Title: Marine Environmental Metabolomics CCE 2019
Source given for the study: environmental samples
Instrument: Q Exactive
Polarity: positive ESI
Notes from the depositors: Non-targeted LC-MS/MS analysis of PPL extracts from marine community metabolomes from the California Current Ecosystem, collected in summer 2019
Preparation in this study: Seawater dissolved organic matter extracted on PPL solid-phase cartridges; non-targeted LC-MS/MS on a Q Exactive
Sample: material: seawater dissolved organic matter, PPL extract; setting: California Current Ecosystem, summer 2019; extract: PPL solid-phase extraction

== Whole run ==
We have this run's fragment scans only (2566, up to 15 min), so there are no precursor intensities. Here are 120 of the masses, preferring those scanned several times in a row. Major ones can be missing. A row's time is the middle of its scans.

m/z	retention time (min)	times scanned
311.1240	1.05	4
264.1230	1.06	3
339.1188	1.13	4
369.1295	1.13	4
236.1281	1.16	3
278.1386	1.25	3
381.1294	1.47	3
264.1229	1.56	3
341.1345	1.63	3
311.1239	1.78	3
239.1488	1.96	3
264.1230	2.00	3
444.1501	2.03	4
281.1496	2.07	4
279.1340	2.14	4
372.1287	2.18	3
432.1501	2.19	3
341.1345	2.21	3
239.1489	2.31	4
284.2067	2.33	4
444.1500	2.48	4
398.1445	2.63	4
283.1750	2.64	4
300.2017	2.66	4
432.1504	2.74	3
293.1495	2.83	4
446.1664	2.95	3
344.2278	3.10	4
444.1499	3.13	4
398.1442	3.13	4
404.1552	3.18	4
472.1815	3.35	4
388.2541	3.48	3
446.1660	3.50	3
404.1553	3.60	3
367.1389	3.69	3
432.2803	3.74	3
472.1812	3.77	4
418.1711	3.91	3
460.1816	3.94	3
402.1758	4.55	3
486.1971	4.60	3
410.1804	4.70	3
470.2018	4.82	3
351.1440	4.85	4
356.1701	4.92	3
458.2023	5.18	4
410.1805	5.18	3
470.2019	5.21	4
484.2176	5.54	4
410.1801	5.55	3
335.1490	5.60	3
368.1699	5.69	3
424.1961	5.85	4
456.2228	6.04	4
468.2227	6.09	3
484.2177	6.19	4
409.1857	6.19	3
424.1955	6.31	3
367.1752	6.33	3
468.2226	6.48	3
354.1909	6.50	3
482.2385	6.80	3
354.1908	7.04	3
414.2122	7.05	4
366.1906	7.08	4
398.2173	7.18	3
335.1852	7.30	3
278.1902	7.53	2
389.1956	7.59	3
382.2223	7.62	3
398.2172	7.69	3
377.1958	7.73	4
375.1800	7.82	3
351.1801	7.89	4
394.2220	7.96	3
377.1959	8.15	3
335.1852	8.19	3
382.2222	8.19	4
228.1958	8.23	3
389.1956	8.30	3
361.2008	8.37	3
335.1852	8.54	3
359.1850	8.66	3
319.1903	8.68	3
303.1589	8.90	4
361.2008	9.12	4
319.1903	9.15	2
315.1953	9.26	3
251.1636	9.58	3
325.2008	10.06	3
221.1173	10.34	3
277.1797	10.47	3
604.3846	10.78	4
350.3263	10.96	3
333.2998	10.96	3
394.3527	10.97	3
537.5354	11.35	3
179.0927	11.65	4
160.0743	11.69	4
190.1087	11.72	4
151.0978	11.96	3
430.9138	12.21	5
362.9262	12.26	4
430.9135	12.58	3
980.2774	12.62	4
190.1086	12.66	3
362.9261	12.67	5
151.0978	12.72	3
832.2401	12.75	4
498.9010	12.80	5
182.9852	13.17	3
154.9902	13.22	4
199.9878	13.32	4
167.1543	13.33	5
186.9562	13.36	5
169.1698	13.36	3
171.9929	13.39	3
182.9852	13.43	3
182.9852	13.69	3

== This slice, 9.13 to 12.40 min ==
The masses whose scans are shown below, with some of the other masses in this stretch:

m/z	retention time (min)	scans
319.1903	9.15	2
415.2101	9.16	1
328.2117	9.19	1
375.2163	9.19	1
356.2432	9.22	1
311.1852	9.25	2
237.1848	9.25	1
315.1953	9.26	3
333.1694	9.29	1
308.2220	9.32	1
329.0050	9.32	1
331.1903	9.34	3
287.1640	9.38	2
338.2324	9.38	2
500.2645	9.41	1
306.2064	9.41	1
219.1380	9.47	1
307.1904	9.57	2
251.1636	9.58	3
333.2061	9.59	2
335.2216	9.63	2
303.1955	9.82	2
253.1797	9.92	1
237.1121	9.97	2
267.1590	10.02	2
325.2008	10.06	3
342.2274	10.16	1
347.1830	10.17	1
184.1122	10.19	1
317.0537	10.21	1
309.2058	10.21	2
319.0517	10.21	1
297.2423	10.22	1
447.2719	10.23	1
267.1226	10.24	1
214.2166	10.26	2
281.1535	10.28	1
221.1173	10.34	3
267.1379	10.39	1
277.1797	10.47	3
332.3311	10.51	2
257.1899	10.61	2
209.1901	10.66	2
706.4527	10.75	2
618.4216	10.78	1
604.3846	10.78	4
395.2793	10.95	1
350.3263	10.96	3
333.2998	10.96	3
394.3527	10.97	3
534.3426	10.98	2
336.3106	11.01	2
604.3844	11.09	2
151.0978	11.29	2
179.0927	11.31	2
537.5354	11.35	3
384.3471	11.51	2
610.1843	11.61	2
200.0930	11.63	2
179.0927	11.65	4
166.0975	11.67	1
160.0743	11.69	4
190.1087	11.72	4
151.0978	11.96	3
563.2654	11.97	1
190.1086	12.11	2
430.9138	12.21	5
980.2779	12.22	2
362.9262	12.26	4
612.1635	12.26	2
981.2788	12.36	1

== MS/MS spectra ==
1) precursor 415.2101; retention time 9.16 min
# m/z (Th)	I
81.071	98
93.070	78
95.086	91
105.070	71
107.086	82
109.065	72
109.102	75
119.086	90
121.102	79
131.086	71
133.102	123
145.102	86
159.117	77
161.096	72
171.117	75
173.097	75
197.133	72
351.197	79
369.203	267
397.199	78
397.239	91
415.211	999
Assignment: Tentative composition C24H31O6+. This scan alone may not settle the call. Estimated probability 0.89.

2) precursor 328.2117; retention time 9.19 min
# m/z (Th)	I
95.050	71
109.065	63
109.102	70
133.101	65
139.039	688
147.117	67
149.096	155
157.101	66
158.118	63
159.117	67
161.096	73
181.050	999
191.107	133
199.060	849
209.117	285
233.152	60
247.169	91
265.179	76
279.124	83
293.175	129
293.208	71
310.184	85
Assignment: Fragment formulas: 247.169 C16H23O2+, 199.060 C9H11O5+, 161.096 C11H13O+, 149.096 C10H13O+, 139.039 C7H7O3+, 95.050 C6H7O+. Ion C17H30NO5+, likely [M+NH4]+ of C17H26O5; structure open. Estimated probability 0.83.

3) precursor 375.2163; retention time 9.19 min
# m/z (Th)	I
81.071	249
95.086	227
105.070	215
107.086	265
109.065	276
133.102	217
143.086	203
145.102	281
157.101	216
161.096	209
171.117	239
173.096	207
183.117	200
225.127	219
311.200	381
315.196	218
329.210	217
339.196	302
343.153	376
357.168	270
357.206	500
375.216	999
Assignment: Fragments: 339.196 C22H27O3+, 171.117 C13H15+, 109.065 C7H9O+, 107.086 C8H11+, 95.086 C7H11+, 81.071 C6H9+. Ion formula C22H31O5+; adduct and structure open. Estimated probability 0.99.

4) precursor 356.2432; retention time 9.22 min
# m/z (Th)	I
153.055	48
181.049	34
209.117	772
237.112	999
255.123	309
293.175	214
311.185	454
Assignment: Ion C19H34NO5+, likely [M+NH4]+ of C19H30O5; structure open.

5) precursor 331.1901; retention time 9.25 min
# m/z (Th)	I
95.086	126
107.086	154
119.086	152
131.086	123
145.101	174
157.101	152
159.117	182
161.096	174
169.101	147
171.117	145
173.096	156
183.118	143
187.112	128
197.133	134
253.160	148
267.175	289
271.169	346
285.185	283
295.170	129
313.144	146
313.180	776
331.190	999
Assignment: Fragments: 285.185 C19H25O2+, 267.175 C19H23O+, 161.096 C11H13O+, 159.117 C12H15+, 119.086 C9H11+, 107.086 C8H11+. Ion formula C20H27O4+; adduct and structure open. Estimated probability 1.00.

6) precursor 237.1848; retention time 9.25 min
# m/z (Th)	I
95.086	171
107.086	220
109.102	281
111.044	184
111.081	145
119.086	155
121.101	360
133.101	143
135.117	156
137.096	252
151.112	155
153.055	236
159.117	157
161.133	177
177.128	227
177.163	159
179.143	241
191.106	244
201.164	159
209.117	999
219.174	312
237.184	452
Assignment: Fragments: 219.174 C15H23O+, 121.101 C9H13+, 109.102 C8H13+. Ion formula C15H25O2+; adduct and structure open. Estimated probability 1.00. Likely class: Prenol lipids.

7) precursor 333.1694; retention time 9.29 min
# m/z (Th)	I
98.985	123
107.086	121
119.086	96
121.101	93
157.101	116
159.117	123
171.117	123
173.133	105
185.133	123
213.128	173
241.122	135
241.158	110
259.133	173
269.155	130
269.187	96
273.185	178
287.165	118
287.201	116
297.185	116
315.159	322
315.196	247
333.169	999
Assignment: Ion formula C19H25O5+; adduct and structure open. This scan alone may not settle the call. Estimated probability 0.97.

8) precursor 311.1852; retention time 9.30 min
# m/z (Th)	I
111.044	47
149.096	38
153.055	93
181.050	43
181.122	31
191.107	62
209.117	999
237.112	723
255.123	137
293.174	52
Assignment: Comes out with scan 2, and together they fit one molecule, C17H26O5, as [M+NH4]+ there and [M+H]+ here. That would make the ion C17H27O5+.

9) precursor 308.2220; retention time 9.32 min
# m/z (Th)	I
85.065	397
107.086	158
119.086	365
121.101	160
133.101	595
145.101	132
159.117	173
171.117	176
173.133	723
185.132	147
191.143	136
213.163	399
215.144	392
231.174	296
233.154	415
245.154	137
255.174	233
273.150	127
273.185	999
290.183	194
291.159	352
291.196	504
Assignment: Peaks explained: 291.196 C18H27O3+, 233.154 C15H21O2+, 215.144 C15H19O+, 173.133 C13H17+, 133.101 C10H13+, 85.065 C5H9O+. Ion C18H30NO3+, likely [M+NH4]+ of C18H26O3; structure open. Estimated probability 0.98.

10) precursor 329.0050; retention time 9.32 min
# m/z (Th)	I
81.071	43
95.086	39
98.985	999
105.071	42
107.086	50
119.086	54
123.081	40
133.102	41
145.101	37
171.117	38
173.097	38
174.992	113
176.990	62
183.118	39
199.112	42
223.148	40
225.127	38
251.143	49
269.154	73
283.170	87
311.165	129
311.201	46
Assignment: Fragments with one fitting formula: 119.086 C9H11+, 107.086 C8H11+.

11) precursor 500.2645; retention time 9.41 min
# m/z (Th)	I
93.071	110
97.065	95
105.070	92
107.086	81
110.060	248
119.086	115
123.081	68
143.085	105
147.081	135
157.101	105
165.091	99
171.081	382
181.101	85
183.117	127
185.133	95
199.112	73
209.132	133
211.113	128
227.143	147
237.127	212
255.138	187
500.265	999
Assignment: Fragment formulas: 237.127 C17H17O+, 171.081 C12H11O+. Ion formula C28H38NO7+; adduct and structure open. Estimated probability 0.97.

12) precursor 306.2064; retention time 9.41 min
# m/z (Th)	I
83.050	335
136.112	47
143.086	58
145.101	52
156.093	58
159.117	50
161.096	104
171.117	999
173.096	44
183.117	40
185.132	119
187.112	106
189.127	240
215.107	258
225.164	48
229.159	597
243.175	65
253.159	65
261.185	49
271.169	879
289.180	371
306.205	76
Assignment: Ion C18H28NO3+, likely [M+NH4]+ of C18H24O3; structure open. Estimated probability 0.93.

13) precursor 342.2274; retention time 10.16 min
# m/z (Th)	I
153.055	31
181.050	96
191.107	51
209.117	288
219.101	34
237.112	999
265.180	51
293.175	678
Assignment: Assigned ions: 293.175 C17H25O4+, 265.180 C16H25O3+, 209.117 C12H17O3+, 181.050 C9H9O4+. Ion C18H32NO5+, likely [M+NH4]+ of C18H28O5; structure open. Much of the strong signal is not assigned to this ion.

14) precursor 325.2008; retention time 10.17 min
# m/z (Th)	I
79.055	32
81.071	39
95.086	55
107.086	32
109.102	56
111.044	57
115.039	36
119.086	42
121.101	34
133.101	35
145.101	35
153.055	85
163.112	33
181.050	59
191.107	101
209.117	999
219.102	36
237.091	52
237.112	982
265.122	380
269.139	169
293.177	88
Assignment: Fragment formulas: 237.112 C13H17O4+, 209.117 C12H17O3+. Ion C18H29O5+, likely [M+H]+ of C18H28O5; structure open. Estimated probability 0.86.

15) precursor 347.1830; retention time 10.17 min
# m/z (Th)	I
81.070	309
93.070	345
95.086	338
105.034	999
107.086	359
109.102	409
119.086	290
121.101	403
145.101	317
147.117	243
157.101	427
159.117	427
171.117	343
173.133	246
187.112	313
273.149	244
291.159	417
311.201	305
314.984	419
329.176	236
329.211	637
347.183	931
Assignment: Assigned ions: 291.159 C15H24NaO4+, 159.117 C12H15+, 105.034 C7H5O+. Ion C18H28NaO5+, likely [M+Na]+ of C18H28O5; structure open. Estimated probability 0.83.

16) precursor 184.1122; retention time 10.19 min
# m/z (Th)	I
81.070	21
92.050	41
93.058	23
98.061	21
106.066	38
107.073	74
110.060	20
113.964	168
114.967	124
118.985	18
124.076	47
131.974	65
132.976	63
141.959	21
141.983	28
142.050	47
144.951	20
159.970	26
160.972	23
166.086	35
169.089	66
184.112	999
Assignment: Tentative composition C13H14N+. The call may need more than this one scan.

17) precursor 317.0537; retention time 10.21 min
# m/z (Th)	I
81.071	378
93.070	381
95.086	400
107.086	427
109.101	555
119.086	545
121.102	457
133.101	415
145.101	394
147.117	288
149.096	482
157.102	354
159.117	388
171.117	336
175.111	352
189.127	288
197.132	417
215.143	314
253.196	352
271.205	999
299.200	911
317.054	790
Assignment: Fragments with one fitting formula: 109.101 C8H13+, 107.086 C8H11+, 95.086 C7H11+, 93.070 C7H9+.

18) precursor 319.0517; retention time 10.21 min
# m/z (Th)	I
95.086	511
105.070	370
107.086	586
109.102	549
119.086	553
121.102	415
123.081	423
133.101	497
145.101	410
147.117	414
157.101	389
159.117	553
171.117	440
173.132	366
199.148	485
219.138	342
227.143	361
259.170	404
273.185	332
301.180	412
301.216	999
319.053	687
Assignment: Fragments with one fitting formula: 109.102 C8H13+, 107.086 C8H11+, 105.070 C8H9+, 95.086 C7H11+.

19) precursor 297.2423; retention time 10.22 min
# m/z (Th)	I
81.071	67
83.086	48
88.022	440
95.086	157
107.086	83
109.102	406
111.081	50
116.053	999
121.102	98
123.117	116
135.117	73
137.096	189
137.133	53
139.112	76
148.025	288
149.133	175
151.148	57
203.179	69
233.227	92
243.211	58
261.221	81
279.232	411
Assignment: Fragment formulas: 279.232 C18H31O2+, 149.133 C11H17+, 137.096 C9H13O+, 109.102 C8H13+. Ion formula C18H33O3+; adduct and structure open. Much of the strong signal is not assigned to this ion.

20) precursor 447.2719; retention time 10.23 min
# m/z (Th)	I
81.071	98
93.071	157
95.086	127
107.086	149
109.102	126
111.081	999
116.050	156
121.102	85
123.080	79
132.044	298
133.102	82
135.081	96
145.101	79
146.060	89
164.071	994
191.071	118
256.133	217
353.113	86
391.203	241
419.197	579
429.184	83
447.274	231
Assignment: Ion formula C24H40NaO6+; adduct and structure open. This ion alone may not settle the call.

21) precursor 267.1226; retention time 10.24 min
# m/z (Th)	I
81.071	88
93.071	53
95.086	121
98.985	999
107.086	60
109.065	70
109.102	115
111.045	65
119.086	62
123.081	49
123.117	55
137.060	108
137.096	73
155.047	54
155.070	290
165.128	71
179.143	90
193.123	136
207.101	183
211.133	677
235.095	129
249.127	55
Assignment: Tentative composition C14H19O5+. Estimated probability 0.75.

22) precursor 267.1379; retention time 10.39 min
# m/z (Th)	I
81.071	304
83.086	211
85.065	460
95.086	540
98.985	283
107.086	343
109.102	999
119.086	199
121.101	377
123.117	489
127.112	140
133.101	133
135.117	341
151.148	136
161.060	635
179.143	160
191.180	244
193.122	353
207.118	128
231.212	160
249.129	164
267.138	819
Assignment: Assigned product ions: 161.060 C10H9O2+, 121.101 C9H13+, 109.102 C8H13+, 107.086 C8H11+, 95.086 C7H11+, 85.065 C5H9O+. Ion formula C18H19O2+; adduct and structure open. Estimated probability 0.99.

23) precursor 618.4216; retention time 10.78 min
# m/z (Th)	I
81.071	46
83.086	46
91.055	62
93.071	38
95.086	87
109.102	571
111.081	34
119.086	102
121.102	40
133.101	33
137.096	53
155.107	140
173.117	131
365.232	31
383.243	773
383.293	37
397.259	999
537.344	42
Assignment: Fragment formulas: 397.259 C22H37O6+, 383.243 C21H35O6+, 173.117 C9H17O3+, 155.107 C9H15O2+, 119.086 C9H11+, 109.102 C8H13+. Ion C32H60NO10+, likely [M+NH4]+ of C32H56O10; structure open. Estimated probability 0.97.

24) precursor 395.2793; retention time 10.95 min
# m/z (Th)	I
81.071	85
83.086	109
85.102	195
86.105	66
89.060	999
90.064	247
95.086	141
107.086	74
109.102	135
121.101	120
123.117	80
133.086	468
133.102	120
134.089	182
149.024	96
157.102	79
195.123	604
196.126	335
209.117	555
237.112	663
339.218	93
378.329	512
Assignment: Assigned product ions: 237.112 C13H17O4+, 209.117 C12H17O3+, 195.123 C8H19O5+, 109.102 C8H13+, 95.086 C7H11+, 85.102 C6H13+. Ion C23H39O5+, likely [M+H]+ of C23H38O5; structure open. Estimated probability 0.90.

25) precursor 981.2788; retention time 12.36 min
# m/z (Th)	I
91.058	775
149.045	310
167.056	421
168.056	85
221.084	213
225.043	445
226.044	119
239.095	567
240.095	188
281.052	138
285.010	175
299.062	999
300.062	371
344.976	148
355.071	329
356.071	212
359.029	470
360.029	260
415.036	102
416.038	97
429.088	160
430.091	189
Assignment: Fragments with one fitting formula: 168.056 C10H6N3+, 149.045 C5H9O5+.

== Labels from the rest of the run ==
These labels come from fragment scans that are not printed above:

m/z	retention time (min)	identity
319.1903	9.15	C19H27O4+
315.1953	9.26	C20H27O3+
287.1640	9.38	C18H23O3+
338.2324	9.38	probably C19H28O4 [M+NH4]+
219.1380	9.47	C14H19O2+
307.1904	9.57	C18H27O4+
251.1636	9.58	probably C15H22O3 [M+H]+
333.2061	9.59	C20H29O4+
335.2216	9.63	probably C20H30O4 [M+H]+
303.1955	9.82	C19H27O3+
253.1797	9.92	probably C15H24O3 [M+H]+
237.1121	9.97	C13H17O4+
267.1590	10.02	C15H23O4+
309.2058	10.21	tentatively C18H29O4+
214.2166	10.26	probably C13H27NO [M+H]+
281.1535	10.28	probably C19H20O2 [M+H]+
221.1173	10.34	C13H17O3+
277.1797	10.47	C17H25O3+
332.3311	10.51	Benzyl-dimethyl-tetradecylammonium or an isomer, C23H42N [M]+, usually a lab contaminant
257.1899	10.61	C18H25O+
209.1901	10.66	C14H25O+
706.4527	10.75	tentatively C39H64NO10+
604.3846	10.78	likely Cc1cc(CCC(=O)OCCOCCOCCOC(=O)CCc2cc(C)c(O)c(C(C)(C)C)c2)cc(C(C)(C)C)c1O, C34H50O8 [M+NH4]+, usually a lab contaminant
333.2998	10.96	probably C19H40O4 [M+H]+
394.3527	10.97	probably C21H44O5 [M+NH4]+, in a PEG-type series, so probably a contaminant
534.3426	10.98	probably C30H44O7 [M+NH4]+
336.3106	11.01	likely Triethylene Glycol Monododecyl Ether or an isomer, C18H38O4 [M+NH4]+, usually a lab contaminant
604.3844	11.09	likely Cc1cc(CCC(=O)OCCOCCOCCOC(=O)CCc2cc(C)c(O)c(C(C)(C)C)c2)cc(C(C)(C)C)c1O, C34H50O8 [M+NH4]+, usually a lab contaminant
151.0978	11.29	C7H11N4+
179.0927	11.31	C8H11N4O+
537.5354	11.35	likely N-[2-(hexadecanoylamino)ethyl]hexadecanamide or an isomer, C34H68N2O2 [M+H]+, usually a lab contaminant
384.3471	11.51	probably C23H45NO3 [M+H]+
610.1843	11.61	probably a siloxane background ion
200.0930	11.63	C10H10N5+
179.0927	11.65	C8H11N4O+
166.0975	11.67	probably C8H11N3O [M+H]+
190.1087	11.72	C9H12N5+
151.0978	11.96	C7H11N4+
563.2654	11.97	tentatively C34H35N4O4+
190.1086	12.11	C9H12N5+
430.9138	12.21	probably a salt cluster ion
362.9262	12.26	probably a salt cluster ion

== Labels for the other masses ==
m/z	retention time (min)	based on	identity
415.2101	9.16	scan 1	tentatively C24H31O6+
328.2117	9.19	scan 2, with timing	probably [M+NH4]+ of the molecule that gives 311.1852 (C17H26O5)
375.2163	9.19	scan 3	C22H31O5+
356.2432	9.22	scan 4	probably C19H30O5 [M+NH4]+
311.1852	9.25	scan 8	probably C17H26O5 [M+H]+
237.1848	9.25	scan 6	C15H25O2+
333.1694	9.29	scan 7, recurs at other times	probably C19H25O5+ (perhaps background, or a peak's tail)
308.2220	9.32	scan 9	probably C18H26O3 [M+NH4]+
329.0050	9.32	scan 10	unknown
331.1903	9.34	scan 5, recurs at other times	C20H27O4+ (perhaps background, or a peak's tail)
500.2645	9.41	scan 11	C28H38NO7+
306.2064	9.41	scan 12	probably C18H24O3 [M+NH4]+
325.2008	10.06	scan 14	probably C18H28O5 [M+H]+
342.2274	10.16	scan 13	probably C18H28O5 [M+NH4]+ (the spectrum may be mixed)
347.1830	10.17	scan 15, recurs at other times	probably C18H28O5 [M+Na]+ (perhaps background, or a peak's tail)
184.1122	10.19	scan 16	tentatively C13H14N+
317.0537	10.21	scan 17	unknown
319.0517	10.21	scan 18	unknown
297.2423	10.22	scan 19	probably C18H33O3+ (the spectrum may be mixed)
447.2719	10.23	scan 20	probably C24H40NaO6+
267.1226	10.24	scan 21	tentatively C14H19O5+
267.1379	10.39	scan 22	C18H19O2+
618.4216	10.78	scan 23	probably C32H56O10 [M+NH4]+
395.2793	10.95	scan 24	probably C23H38O5 [M+H]+
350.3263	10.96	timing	probably [M+NH4]+ of the molecule that gives 333.2998 (C19H40O4)
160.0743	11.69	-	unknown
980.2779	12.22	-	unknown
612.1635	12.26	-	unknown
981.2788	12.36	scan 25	unknown

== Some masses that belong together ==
- At 9.25 min, 2 masses probably come from one molecule, C17H26O5: 311.1852 [M+H]+ and 328.2117 [M+NH4]+.
- At 10.96 min, 2 masses probably come from one molecule, C19H40O4: 333.2998 [M+H]+ and 350.3263 [M+NH4]+.